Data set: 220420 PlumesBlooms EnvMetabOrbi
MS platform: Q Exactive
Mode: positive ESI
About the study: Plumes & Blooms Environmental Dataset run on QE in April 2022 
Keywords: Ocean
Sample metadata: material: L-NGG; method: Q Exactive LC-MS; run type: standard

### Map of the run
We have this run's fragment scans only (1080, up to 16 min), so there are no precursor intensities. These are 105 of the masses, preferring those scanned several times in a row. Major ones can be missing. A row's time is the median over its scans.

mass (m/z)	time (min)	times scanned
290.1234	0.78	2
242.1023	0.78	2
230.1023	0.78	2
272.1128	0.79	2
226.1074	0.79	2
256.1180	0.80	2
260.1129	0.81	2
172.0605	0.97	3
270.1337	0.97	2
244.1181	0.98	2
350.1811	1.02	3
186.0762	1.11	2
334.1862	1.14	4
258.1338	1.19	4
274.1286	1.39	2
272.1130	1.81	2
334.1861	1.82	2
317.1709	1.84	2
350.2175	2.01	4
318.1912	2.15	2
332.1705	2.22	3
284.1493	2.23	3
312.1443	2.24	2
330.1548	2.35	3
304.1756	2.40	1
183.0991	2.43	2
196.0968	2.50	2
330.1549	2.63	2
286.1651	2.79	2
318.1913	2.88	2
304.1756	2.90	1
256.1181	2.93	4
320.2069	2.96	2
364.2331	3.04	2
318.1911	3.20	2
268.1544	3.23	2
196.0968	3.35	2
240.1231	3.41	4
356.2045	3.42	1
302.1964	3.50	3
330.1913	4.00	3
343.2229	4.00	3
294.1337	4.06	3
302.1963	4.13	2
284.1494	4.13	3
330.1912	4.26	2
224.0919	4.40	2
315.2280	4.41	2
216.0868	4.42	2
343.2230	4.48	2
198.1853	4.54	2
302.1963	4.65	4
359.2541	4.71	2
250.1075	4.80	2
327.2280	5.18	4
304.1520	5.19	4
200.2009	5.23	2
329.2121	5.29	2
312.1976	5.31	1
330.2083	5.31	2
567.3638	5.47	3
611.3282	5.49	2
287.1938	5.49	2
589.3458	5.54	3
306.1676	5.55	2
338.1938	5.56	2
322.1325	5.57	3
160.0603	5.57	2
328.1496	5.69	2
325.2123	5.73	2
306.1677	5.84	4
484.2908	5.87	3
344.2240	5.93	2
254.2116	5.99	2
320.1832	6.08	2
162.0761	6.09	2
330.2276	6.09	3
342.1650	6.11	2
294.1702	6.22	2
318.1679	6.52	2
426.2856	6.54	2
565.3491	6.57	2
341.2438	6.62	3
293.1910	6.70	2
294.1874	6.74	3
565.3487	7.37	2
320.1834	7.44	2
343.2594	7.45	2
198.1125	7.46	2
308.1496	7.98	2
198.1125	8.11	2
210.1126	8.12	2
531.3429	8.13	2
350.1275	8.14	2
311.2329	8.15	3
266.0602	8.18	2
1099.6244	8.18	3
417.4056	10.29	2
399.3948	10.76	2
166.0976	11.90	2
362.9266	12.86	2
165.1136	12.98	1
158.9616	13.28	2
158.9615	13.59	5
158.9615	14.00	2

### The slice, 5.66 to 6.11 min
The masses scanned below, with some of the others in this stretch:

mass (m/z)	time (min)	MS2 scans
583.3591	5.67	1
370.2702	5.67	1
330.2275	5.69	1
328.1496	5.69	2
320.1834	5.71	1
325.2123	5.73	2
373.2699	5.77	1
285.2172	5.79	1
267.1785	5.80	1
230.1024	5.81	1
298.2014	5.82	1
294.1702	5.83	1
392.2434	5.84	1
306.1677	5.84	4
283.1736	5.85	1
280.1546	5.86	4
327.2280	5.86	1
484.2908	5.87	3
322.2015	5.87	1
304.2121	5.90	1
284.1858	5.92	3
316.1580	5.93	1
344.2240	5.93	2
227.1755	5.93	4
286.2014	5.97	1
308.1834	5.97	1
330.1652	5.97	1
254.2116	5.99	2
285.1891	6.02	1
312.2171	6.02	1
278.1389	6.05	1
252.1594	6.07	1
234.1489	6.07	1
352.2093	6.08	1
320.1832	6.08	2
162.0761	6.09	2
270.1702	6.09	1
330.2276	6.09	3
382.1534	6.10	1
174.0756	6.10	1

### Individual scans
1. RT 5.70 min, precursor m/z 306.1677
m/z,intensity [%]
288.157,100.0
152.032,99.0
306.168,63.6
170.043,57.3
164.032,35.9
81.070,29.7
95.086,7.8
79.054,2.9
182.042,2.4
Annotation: Likely N-geranyl-L-glutamic acid, CC(C)=CCCC(C)=CCNC(CCC(=O)O)C(=O)O (C15H25NO4, [M+Na]+). Estimated probability 0.78. Likely class: Carboxylic acids and derivatives.
Ranked candidates for C15H25NO4 [M+Na]+: N-geranyl-L-glutamic acid, CC(C)=CCCC(C)=CCNC(CCC(=O)O)C(=O)O, p=0.78; CCCCCC=CC=CCNC(CCC(=O)O)C(=O)O, p=0.16; none of these, p=0.06
Peak formulas, by exact mass: 81.070 C6H9+; 95.086 C7H11+; 152.032 C5H7NNaO3+; 164.032 C6H7NNaO3+; 170.043 C5H9NNaO4+; 288.157 C15H23NNaO3+ (H2O lost); 306.168 C15H25NNaO4+ (precursor)

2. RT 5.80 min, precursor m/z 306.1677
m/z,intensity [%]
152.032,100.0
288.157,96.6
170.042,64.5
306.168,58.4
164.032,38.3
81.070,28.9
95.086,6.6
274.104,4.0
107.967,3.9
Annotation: Likely N-geranyl-L-glutamic acid, CC(C)=CCCC(C)=CCNC(CCC(=O)O)C(=O)O (C15H25NO4, [M+Na]+). Estimated probability 0.78. Likely class: Carboxylic acids and derivatives.
Ranked candidates for C15H25NO4 [M+Na]+: N-geranyl-L-glutamic acid, CC(C)=CCCC(C)=CCNC(CCC(=O)O)C(=O)O, p=0.78; CCCCCC=CC=CCNC(CCC(=O)O)C(=O)O, p=0.16; none of these, p=0.06
Peak formulas, by exact mass: 81.070 C6H9+; 95.086 C7H11+; 152.032 C5H7NNaO3+; 164.032 C6H7NNaO3+; 170.042 C5H9NNaO4+; 288.157 C15H23NNaO3+ (H2O lost); 306.168 C15H25NNaO4+ (precursor)

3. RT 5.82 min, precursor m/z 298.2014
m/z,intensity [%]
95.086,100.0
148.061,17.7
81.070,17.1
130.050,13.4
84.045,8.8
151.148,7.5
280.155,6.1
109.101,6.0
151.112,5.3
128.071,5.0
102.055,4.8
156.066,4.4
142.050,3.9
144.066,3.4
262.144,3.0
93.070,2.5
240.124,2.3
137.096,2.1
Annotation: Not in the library, but it fragments like N-geranyl-L-glutamic acid (CC(C)=CCCC(C)=CCNC(CCC(=O)O)C(=O)O) offset by +14.0157 = +CH2. So [M+H]+ of C16H27NO4. Reads as one more CH2 (methylated form or homolog). Treat the relationship as a lead only.
Peak formulas, by exact mass: 81.070 C6H9+; 84.045 C4H6NO+; 93.070 C7H9+; 95.086 C7H11+; 102.055 C4H8NO2+; 109.101 C8H13+; 128.071 C6H10NO2+; 144.066 C6H10NO3+; 148.061 C5H10NO4+; 151.148 C11H19+; 156.066 C7H10NO3+

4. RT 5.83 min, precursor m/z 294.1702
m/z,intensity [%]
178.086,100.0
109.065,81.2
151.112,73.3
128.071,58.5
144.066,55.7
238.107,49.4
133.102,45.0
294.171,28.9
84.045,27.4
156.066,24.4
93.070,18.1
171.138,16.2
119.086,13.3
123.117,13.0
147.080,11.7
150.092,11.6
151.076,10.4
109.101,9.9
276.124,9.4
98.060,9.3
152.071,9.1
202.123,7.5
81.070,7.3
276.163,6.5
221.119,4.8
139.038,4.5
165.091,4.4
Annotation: Ion formula C16H24NO4+; adduct and structure open. Estimated probability 1.00.
Peak formulas, by exact mass: 81.070 C6H9+; 84.045 C4H6NO+; 93.070 C7H9+; 98.060 C5H8NO+; 109.065 C7H9O+; 109.101 C8H13+; 119.086 C9H11+; 123.117 C9H15+; 128.071 C6H10NO2+; 133.102 C10H13+; 139.038 C7H7O3+; 144.066 C6H10NO3+; 147.080 C10H11O+; 150.092 C9H12NO+; 151.076 C9H11O2+; 151.112 C10H15O+; 152.071 C8H10NO2+; 156.066 C7H10NO3+; 165.091 C10H13O2+; 171.138 C10H19O2+; 178.086 C10H12NO2+; 202.123 C13H16NO+ (C3H8O3 lost); 238.107 C12H16NO4+ (C4H8 lost); 294.171 C16H24NO4+ (precursor)

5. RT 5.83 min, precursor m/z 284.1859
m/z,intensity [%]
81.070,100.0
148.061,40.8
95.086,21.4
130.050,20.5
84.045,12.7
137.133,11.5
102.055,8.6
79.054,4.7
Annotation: [M]+, C15H26NO4, O=C(O)CCC([NH2+]CC=C(C)CCC=C(C)C)C(=O)O, N-geranyl-L-glutamic acid [level 2] A positional isomer or stereoisomer could give the same spectrum. Class: Carboxylic acids and derivatives.
Peak formulas, by exact mass: 79.054 C6H7+; 81.070 C6H9+; 84.045 C4H6NO+; 95.086 C7H11+; 102.055 C4H8NO2+; 137.133 C10H17+ (piece *CC=C(C)CCC=C(C)C); 148.061 C5H10NO4+

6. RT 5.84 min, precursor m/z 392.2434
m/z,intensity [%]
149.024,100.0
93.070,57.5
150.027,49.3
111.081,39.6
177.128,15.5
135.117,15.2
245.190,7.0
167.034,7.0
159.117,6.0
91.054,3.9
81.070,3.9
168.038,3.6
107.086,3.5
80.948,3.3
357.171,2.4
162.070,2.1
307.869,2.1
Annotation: Best ion formula, uncertain: C22H34NO5+. Estimated probability 0.76.
Peak formulas, by exact mass: 93.070 C7H9+; 111.081 C7H11O+; 135.117 C10H15+; 149.024 C8H5O3+; 159.117 C12H15+; 167.034 C8H7O4+; 177.128 C12H17O+; 245.190 C17H25O+

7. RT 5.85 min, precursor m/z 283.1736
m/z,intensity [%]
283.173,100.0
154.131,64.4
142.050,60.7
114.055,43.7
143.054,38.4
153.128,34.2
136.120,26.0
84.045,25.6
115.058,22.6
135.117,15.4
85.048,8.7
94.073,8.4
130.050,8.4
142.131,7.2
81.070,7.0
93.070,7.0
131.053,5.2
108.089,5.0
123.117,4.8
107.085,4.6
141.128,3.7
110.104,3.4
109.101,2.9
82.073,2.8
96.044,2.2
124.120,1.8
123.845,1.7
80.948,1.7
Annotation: C15H24NO4+; most likely C15H23NO4 as [M+H]+. No structure assigned. The selected precursor is its M+1 isotope peak. Estimated probability 0.71.

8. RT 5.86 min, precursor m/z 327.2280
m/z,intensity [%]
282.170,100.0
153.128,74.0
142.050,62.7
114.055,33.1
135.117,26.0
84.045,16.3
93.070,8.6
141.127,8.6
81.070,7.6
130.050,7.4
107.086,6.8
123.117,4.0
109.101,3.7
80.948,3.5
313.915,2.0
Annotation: Best ion formula, uncertain: C17H31N2O4+. Estimated probability 0.68.
Peak formulas, by exact mass: 81.070 C6H9+; 84.045 C4H6NO+; 93.070 C7H9+; 107.086 C8H11+; 114.055 C5H8NO2+; 135.117 C10H15+; 141.127 C9H17O+; 153.128 C10H17O+; 282.170 C15H24NO4+ (C2H7N lost)

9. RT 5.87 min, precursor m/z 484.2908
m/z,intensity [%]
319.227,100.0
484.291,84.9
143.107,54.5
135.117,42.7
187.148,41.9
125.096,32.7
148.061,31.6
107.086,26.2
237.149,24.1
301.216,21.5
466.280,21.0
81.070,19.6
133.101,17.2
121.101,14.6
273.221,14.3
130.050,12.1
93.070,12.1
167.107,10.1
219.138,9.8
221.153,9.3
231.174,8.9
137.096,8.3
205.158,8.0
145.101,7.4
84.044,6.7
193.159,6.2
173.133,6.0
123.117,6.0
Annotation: Ion formula C25H42NO8+; adduct and structure open. Estimated probability 0.99.
Peak formulas, by exact mass: 81.070 C6H9+; 84.044 C4H6NO+; 93.070 C7H9+; 107.086 C8H11+; 121.101 C9H13+; 123.117 C9H15+; 125.096 C8H13O+; 133.101 C10H13+; 135.117 C10H15+; 137.096 C9H13O+; 143.107 C8H15O2+; 145.101 C11H13+; 148.061 C5H10NO4+; 167.107 C10H15O2+; 173.133 C13H17+; 187.148 C14H19+; 193.159 C13H21O+; 205.158 C14H21O+; 219.138 C14H19O2+; 221.153 C14H21O2+; 231.174 C16H23O+; 237.149 C14H21O3+; 273.221 C19H29O+; 301.216 C20H29O2+; 319.227 C20H31O3+; 466.280 C25H40NO7+ (H2O lost); 484.291 C25H42NO8+ (precursor)

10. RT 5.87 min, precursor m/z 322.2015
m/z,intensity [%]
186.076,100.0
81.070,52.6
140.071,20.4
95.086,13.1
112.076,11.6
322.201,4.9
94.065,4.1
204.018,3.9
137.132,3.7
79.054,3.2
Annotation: Ion formula C18H28NO4+; adduct and structure open. Estimated probability 0.97.
Peak formulas, by exact mass: 81.070 C6H9+; 94.065 C6H8N+; 95.086 C7H11+; 112.076 C6H10NO+; 140.071 C7H10NO2+; 186.076 C8H12NO4+; 322.201 C18H28NO4+ (precursor)

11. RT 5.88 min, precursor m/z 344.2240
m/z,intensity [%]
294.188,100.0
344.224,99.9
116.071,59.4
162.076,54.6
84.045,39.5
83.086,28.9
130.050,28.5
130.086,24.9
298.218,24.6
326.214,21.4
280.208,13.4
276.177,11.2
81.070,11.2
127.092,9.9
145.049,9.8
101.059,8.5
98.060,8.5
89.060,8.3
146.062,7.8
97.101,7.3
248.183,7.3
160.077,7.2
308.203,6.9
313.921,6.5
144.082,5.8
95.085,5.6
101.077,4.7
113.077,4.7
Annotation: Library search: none. No confident formula. Mass differences fit H2O to 326.214, CH2O2 to 298.218, CH2O2 + H2O to 280.208. Low-mass fragments fit 130.086 C6H12NO2+, 116.071 C5H10NO2+, 98.060 C5H8NO+, 97.101 C7H13+, 95.085 C7H11+, 89.060 C4H9O2+, 84.045 C4H6NO+, 83.086 C6H11+, 81.070 C6H9+.

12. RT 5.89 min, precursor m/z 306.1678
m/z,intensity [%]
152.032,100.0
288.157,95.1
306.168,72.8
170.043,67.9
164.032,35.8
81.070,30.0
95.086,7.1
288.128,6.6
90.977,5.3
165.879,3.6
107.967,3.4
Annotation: Likely N-geranyl-L-glutamic acid, CC(C)=CCCC(C)=CCNC(CCC(=O)O)C(=O)O (C15H25NO4, [M+Na]+). Estimated probability 0.78. Likely class: Carboxylic acids and derivatives.
Ranked candidates for C15H25NO4 [M+Na]+: N-geranyl-L-glutamic acid, CC(C)=CCCC(C)=CCNC(CCC(=O)O)C(=O)O, p=0.78; CCCCCC=CC=CCNC(CCC(=O)O)C(=O)O, p=0.16; none of these, p=0.06
Peak formulas, by exact mass: 81.070 C6H9+; 95.086 C7H11+; 152.032 C5H7NNaO3+; 164.032 C6H7NNaO3+; 170.043 C5H9NNaO4+; 288.157 C15H23NNaO3+ (H2O lost); 306.168 C15H25NNaO4+ (precursor)

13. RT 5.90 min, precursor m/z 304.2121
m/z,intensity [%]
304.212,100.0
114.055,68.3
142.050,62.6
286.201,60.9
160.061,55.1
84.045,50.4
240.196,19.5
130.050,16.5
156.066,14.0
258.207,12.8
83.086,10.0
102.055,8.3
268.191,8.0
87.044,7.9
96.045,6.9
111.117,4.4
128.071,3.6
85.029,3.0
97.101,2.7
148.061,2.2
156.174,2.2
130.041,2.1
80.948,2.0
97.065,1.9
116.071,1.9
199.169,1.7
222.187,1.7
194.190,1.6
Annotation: C15H30NO5+; most likely C15H29NO5 as [M+H]+. No structure assigned. Estimated probability 1.00. Likely class: Carboxylic acids and derivatives.
Ranked candidates for C15H29NO5 [M+H]+: CCCCCCCC(O)CCNC(CCC(=O)O)C(=O)O (in silico), p=0.12; CCCCCCCCC(O)CNC(CCC(=O)O)C(=O)O (in silico), p=0.09; none of these, p=0.79
Peak formulas, by exact mass: 83.086 C6H11+; 84.045 C4H6NO+; 85.029 C4H5O2+; 87.044 C4H7O2+; 96.045 C5H6NO+; 102.055 C4H8NO2+; 111.117 C8H15+; 114.055 C5H8NO2+; 128.071 C6H10NO2+; 156.066 C7H10NO3+; 160.061 C6H10NO4+; 240.196 C14H26NO2+ (CH2O2 + H2O lost); 258.207 C14H28NO3+ (CH2O2 lost); 268.191 C15H26NO3+ (2 H2O lost); 286.201 C15H28NO4+ (H2O lost); 304.212 C15H30NO5+ (precursor)

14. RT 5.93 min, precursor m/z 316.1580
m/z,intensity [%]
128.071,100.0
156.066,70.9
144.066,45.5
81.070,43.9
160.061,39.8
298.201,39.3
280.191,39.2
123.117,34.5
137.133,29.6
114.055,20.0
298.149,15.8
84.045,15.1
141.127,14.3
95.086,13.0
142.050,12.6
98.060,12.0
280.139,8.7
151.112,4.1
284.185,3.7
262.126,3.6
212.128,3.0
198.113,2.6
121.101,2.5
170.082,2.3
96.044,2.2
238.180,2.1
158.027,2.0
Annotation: Best ion formula, uncertain: C15H26NO4S+. Estimated probability 0.81.
Peak formulas, by exact mass: 81.070 C6H9+; 84.045 C4H6NO+; 95.086 C7H11+; 98.060 C5H8NO+; 114.055 C5H8NO2+; 123.117 C9H15+; 128.071 C6H10NO2+; 137.133 C10H17+; 141.127 C9H17O+; 144.066 C6H10NO3+; 151.112 C10H15O+; 156.066 C7H10NO3+; 160.061 C6H10NO4+; 298.149 C15H24NO3S+ (H2O lost)

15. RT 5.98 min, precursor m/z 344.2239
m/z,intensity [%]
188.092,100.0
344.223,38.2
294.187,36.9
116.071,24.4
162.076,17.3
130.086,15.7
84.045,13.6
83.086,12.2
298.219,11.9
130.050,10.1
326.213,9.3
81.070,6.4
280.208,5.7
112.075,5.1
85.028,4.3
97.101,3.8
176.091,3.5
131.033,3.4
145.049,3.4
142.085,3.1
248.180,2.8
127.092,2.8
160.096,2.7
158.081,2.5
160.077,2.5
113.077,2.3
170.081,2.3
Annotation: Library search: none. No confident formula. Mass differences fit CH2O2 to 298.219. Low-mass fragments fit 130.086 C6H12NO2+, 116.071 C5H10NO2+, 112.075 C6H10NO+, 84.045 C4H6NO+, 83.086 C6H11+, 81.070 C6H9+.

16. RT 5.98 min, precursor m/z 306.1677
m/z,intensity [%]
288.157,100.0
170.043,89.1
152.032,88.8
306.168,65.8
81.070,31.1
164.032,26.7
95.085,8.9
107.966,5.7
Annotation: Likely N-geranyl-L-glutamic acid, CC(C)=CCCC(C)=CCNC(CCC(=O)O)C(=O)O (C15H25NO4, [M+Na]+). Estimated probability 0.78. Likely class: Carboxylic acids and derivatives.
Ranked candidates for C15H25NO4 [M+Na]+: N-geranyl-L-glutamic acid, CC(C)=CCCC(C)=CCNC(CCC(=O)O)C(=O)O, p=0.78; CCCCCC=CC=CCNC(CCC(=O)O)C(=O)O, p=0.16; none of these, p=0.06
Peak formulas, by exact mass: 81.070 C6H9+; 95.085 C7H11+; 152.032 C5H7NNaO3+; 164.032 C6H7NNaO3+; 170.043 C5H9NNaO4+; 288.157 C15H23NNaO3+ (H2O lost); 306.168 C15H25NNaO4+ (precursor)

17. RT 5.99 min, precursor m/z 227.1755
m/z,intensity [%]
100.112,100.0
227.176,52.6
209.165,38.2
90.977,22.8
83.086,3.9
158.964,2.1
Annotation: Ion formula C12H23N2O2+; adduct and structure open. Estimated probability 1.00.
Peak formulas, by exact mass: 100.112 C6H14N+; 209.165 C12H21N2O+ (H2O lost); 227.176 C12H23N2O2+ (precursor)

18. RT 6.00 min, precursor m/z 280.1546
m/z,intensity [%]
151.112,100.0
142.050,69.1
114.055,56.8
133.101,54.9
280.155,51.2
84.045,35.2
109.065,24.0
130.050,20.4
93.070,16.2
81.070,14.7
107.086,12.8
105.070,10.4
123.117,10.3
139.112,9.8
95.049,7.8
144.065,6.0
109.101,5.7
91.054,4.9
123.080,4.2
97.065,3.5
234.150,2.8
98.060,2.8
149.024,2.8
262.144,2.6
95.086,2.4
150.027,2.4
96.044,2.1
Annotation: Ion formula C15H22NO4+; adduct and structure open. Estimated probability 1.00.
Peak formulas, by exact mass: 81.070 C6H9+; 84.045 C4H6NO+; 91.054 C7H7+; 93.070 C7H9+; 95.049 C6H7O+; 105.070 C8H9+; 107.086 C8H11+; 109.065 C7H9O+; 109.101 C8H13+; 114.055 C5H8NO2+; 123.080 C8H11O+; 123.117 C9H15+; 133.101 C10H13+; 139.112 C9H15O+; 144.065 C6H10NO3+; 151.112 C10H15O+; 280.155 C15H22NO4+ (precursor)

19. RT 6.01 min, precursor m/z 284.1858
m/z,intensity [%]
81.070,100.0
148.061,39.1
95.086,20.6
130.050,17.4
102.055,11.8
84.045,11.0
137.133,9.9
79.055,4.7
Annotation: [M]+, C15H26NO4, C(CCC(=O)O)([NH2+]CC=C(C)CCC=C(C)C)C(=O)O, N-geranyl-L-glutamic acid [level 2] No standard was run, so an isomer is possible. Belongs to Organic acids and derivatives / Carboxylic acids and derivatives.
Peak formulas, by exact mass: 79.055 C6H7+; 81.070 C6H9+; 84.045 C4H6NO+; 95.086 C7H11+; 102.055 C4H8NO2+; 137.133 C10H17+ (piece *CC=C(C)CCC=C(C)C); 148.061 C5H10NO4+

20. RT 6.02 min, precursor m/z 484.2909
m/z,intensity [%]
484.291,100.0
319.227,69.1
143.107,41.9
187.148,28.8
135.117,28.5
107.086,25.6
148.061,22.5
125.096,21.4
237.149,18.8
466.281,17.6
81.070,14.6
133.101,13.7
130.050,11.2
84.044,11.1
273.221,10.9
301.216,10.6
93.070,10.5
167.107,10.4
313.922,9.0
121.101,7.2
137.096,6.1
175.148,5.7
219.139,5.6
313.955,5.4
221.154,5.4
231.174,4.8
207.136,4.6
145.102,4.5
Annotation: Ion formula C25H42NO8+; adduct and structure open. Estimated probability 0.99.
Peak formulas, by exact mass: 81.070 C6H9+; 84.044 C4H6NO+; 93.070 C7H9+; 107.086 C8H11+; 121.101 C9H13+; 125.096 C8H13O+; 133.101 C10H13+; 135.117 C10H15+; 137.096 C9H13O+; 143.107 C8H15O2+; 145.102 C11H13+; 148.061 C5H10NO4+; 167.107 C10H15O2+; 175.148 C13H19+; 187.148 C14H19+; 219.139 C14H19O2+; 221.154 C14H21O2+; 231.174 C16H23O+; 237.149 C14H21O3+; 273.221 C19H29O+; 301.216 C20H29O2+; 319.227 C20H31O3+; 466.281 C25H40NO7+ (H2O lost); 484.291 C25H42NO8+ (precursor)

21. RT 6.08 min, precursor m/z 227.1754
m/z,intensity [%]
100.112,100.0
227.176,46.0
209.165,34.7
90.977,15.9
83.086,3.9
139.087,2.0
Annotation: Ion formula C12H23N2O2+; adduct and structure open. Estimated probability 1.00.
Peak formulas, by exact mass: 100.112 C6H14N+; 209.165 C12H21N2O+ (H2O lost); 227.176 C12H23N2O2+ (precursor)

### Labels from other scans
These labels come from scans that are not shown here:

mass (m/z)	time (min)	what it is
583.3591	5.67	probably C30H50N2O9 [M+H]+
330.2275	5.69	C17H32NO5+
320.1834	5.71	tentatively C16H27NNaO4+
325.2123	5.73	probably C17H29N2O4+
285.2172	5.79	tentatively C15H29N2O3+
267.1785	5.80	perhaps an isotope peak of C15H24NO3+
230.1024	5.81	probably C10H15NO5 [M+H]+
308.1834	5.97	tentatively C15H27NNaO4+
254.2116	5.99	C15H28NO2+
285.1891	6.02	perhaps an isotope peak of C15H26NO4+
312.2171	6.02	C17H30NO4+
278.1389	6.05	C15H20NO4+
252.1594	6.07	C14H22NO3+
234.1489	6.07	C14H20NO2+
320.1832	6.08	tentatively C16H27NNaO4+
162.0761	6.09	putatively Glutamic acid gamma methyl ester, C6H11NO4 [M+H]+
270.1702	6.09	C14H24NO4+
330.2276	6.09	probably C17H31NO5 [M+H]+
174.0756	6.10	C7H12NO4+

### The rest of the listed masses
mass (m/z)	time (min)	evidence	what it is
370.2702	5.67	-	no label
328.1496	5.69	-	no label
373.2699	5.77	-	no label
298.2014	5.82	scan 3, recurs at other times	probably C16H27NO4 [M+H]+ (perhaps background, or a peak's tail)
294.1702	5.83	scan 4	C16H24NO4+
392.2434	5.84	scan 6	tentatively C22H34NO5+
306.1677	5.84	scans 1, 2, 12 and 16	likely N-geranyl-L-glutamic acid, C15H25NO4 [M+Na]+
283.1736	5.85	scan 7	perhaps an isotope peak of C15H24NO4+
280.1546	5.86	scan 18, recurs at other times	C15H22NO4+ (perhaps background, or a peak's tail)
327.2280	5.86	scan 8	tentatively C17H31N2O4+
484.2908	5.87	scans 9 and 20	C25H42NO8+
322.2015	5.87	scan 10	C18H28NO4+
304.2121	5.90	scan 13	probably C15H29NO5 [M+H]+
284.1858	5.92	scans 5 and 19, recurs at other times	putatively N-geranyl-L-glutamic acid, C15H26NO4 [M]+ (perhaps background, or a peak's tail)
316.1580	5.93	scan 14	tentatively C15H26NO4S+
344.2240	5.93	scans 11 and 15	no label
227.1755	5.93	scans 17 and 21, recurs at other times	C12H23N2O2+ (perhaps background, or a peak's tail)
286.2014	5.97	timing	probably [M+H-H2O]+ of the molecule that gives 304.2121 (C15H29NO5)
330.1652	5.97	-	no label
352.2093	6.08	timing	probably [M+Na]+ of the molecule that gives 330.2276 (C17H31NO5)
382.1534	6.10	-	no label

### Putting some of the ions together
- At 5.90 min, 2 masses probably come from one molecule, C15H29NO5: 304.2121 [M+H]+ and 286.2014 [M+H-H2O]+.
- At 6.09 min, 2 masses probably come from one molecule, C17H31NO5: 330.2276 [M+H]+ and 352.2093 [M+Na]+.